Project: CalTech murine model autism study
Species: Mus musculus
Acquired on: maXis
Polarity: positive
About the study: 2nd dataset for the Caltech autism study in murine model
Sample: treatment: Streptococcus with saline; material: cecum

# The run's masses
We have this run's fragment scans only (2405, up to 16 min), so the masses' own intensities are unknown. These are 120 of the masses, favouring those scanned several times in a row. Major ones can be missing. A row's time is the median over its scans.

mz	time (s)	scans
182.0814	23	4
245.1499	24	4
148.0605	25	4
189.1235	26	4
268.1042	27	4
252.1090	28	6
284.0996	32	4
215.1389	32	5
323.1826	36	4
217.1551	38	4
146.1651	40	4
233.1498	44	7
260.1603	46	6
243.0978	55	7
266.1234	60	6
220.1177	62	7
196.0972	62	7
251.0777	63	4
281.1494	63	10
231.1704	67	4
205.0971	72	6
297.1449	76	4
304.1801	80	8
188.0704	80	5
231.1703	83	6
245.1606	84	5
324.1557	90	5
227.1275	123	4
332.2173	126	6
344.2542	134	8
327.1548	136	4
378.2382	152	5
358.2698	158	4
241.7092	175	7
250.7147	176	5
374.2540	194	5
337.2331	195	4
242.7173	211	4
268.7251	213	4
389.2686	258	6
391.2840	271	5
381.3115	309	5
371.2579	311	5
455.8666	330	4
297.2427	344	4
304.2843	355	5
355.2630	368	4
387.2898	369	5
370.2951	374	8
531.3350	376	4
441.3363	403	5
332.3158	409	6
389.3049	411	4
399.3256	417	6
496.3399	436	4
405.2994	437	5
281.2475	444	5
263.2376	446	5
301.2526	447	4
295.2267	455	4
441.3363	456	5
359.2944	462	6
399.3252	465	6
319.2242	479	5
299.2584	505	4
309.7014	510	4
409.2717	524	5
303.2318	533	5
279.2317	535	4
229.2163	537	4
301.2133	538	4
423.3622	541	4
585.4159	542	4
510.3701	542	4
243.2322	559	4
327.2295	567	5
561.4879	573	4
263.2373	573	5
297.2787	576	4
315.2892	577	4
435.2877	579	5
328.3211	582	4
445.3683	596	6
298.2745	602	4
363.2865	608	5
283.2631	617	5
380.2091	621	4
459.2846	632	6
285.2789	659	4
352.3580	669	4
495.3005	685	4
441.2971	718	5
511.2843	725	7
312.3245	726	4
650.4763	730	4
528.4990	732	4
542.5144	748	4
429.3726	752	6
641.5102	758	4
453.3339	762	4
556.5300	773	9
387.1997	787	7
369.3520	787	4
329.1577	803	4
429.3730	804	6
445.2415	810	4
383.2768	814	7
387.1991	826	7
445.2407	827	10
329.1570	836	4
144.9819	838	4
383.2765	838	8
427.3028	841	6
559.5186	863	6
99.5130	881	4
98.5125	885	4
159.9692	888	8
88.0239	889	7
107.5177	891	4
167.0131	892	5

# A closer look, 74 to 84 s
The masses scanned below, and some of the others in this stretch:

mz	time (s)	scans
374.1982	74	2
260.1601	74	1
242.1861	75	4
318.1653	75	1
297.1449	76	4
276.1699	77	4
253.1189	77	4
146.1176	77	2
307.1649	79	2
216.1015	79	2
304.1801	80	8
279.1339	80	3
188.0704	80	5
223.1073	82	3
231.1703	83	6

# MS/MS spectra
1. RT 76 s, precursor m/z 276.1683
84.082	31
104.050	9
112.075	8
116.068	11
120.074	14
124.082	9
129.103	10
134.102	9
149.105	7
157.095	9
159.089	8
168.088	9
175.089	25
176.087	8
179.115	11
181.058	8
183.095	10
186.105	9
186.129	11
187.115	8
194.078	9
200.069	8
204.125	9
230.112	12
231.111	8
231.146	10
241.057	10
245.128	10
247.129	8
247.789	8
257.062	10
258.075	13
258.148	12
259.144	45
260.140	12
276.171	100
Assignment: Losses from the precursor: CH3NO to 231.146, C2H7N to 231.111. Fragments with one fitting formula: 129.103 C6H13N2O+. No formula scored well. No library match.

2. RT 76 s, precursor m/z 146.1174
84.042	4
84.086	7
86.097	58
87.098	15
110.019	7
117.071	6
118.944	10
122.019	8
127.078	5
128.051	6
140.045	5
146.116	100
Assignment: Losses from the precursor: C2H4O2 to 86.097. Fragments with one fitting formula: 86.097 C5H12N+. Commonly read as 86.097 (leucine or isoleucine immonium), though other structures fit. No formula scored well. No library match.

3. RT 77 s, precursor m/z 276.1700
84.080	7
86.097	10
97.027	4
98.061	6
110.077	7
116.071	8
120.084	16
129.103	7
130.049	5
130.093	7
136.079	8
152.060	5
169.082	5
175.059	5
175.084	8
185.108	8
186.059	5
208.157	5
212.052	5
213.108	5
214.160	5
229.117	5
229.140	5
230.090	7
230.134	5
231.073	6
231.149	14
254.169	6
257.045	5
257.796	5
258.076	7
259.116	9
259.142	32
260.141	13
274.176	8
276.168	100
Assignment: Losses from the precursor: CH3NO to 231.149. Fragments with one fitting formula: 129.103 C6H13N2O+, 116.071 C5H10NO2+, 86.097 C5H12N+. Commonly read as 86.097 (leucine or isoleucine immonium), though other structures fit. No formula scored well. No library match.

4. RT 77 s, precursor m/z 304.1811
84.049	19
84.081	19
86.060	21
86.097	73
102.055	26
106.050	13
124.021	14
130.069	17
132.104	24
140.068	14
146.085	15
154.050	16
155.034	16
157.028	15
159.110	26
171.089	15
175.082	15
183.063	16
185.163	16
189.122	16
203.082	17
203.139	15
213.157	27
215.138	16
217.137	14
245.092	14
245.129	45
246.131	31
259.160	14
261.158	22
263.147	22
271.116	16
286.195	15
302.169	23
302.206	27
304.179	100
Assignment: Losses from the precursor: CH3NO to 259.160. Fragments with one fitting formula: 102.055 C4H8NO2+, 86.097 C5H12N+, 86.060 C4H8NO+, 84.081 C5H10N+. Commonly read as 86.097 (leucine or isoleucine immonium), 84.081 (lysine or pipecolate immonium), though other structures fit. No formula scored well. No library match.

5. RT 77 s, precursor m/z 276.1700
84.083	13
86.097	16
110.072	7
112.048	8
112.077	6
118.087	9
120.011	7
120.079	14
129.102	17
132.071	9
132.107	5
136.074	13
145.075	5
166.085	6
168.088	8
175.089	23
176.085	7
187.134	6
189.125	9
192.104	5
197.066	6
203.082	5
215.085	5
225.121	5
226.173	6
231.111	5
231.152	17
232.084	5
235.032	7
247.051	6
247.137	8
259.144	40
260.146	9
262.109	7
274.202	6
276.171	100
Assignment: Ion formula probably C15H22N3O2+.

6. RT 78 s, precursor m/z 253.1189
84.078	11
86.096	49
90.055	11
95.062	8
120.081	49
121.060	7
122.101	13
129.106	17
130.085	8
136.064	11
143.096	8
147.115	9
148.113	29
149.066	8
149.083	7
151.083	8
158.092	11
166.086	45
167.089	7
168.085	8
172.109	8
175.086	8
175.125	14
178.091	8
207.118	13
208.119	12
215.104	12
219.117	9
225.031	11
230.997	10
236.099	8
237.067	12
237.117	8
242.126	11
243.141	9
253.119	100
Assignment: Ion formula probably C12H17N2O4+. A better scan would help confirm this.

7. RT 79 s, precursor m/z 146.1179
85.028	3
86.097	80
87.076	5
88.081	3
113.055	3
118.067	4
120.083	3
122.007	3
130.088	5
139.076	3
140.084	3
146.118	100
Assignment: Composition C7H16NO2+; not identified further. Confidence 0.97. Likely class: Carboxylic acids and derivatives. A better scan would help confirm this.
Assigned peaks: 146.118: C7H16NO2+ (precursor) | 86.097: C5H12N+

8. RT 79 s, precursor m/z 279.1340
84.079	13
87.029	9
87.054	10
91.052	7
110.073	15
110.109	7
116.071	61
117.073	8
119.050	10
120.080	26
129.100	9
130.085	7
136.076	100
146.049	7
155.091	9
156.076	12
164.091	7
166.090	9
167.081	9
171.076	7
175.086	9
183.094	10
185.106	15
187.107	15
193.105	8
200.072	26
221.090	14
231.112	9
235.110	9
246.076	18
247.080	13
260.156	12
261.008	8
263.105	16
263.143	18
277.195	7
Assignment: Fragments with one fitting formula: 171.076 C7H11N2O3+, 136.076 C8H10NO+, 116.071 C5H10NO2+. Commonly read as 136.076 (tyrosine immonium), though other structures fit. Formula candidates: C14H19N2O4+, score 0.15. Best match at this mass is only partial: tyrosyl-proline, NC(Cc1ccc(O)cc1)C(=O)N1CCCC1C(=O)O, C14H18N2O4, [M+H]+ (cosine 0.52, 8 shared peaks).

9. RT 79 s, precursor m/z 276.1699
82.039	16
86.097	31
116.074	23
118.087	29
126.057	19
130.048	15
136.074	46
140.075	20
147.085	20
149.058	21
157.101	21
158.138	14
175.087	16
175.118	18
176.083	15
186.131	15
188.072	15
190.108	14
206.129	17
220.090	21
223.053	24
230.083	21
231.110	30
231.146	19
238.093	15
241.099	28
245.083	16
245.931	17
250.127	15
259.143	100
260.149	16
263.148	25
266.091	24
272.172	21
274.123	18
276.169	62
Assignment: Ion formula probably C15H22N3O2+.

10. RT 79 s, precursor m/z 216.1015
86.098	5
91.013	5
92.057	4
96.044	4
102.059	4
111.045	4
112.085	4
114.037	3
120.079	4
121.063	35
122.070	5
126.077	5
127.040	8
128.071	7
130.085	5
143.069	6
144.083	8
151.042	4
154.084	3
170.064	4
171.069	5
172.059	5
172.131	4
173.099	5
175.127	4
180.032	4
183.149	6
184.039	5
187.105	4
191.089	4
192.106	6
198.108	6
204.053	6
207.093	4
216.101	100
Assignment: Ion formula probably C13H14NO2+. A better scan would help confirm this.

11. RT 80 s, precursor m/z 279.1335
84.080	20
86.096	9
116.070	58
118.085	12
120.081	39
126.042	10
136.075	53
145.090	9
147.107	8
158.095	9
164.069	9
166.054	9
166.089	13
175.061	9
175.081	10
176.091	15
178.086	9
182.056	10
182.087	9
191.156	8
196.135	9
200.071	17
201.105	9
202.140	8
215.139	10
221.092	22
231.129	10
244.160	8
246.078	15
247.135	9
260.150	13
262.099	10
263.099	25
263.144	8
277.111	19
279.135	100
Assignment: Fragments with one fitting formula: 120.081 C8H10N+, 116.070 C5H10NO2+, 84.080 C5H10N+. Commonly read as 120.081 (phenylalanine immonium), 84.080 (lysine or pipecolate immonium), though other structures fit. Formula candidates: C14H19N2O4+, score 0.32. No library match.

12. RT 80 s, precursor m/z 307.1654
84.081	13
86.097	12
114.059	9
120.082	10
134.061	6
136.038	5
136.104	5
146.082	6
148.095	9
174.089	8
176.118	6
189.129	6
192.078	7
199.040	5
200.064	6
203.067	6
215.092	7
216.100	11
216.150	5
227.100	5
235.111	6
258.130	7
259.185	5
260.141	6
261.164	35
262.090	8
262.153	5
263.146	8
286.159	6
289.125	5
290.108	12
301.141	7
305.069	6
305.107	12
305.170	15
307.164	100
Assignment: Ion formula probably C16H23N2O4+. The call may need more than this one scan.

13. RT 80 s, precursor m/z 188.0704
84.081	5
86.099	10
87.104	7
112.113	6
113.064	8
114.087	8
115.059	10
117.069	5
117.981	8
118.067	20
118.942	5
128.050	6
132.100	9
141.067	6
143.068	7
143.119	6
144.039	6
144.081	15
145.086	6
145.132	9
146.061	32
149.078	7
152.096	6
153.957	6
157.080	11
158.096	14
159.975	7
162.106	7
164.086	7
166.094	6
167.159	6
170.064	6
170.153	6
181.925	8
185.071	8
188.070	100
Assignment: Composition C11H10NO2+; not identified further.

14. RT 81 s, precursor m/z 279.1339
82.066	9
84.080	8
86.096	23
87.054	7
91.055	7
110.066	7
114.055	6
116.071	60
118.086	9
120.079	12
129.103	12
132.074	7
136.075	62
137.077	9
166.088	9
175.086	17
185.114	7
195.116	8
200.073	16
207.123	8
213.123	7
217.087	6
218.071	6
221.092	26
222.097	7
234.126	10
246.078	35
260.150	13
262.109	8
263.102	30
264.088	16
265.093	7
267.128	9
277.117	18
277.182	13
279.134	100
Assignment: Tentatively tyrosyl-proline, NC(Cc1ccc(O)cc1)C(=O)N1CCCC1C(=O)O or a related isomer (C14H18N2O4, [M+H]+). Confidence 0.58. Likely class: Carboxylic acids and derivatives.
Assigned peaks: 279.134: C14H19N2O4+ (precursor) | 263.102: C13H15N2O4+ | 262.109: C14H16NO4+ | 221.092: C11H13N2O3+ | 217.087: C13H13O3+ | 213.123: C10H17N2O3+ | 136.075: C8H10NO+ | 129.103: C6H13N2O+ | 118.086: C5H12NO2+ | 116.071: C5H10NO2+ | 114.055: C5H8NO2+ | 91.055: C7H7+ | 86.096: C5H12N+ | 84.080: C5H10N+
Chance of each structure for C14H18N2O4 [M+H]+: 32% tyrosyl-proline, NC(Cc1ccc(O)cc1)C(=O)N1CCCC1C(=O)O | 68% none of these

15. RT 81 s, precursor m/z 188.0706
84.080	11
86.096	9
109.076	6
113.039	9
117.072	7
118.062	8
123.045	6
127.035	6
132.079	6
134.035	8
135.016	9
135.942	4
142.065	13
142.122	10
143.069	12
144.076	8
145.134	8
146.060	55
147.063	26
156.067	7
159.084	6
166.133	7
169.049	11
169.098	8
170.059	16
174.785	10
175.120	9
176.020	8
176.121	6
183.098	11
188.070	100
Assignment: Composition C11H10NO2+; not identified further.

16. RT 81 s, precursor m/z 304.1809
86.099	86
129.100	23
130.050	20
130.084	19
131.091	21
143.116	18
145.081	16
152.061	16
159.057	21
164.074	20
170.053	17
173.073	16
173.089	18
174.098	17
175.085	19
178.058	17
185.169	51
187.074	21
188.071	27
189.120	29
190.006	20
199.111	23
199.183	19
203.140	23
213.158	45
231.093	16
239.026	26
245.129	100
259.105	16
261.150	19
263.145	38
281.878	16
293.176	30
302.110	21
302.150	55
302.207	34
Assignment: No formula scored well. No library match.

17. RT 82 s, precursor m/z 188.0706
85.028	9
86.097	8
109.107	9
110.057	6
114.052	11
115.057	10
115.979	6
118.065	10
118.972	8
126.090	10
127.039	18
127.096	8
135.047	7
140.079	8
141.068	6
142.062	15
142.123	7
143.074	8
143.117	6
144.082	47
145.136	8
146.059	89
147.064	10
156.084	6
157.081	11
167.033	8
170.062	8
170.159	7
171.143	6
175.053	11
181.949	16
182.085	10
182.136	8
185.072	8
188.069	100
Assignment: Fragments with one fitting formula: 118.065 C8H8N+. No formula scored well. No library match.

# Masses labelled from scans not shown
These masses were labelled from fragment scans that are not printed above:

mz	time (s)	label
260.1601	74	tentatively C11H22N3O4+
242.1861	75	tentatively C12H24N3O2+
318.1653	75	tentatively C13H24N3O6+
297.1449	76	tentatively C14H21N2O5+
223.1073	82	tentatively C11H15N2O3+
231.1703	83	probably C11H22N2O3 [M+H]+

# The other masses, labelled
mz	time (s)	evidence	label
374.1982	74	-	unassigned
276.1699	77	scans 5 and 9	tentatively C15H22N3O2+
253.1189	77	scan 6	tentatively C12H17N2O4+
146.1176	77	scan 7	probably C7H16NO2+
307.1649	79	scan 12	tentatively C16H23N2O4+
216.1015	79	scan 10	tentatively C13H14NO2+
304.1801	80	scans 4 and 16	unassigned
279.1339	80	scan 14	tentatively tyrosyl-proline or an isomer, C14H18N2O4 [M+H]+
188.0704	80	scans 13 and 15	probably C11H10NO2+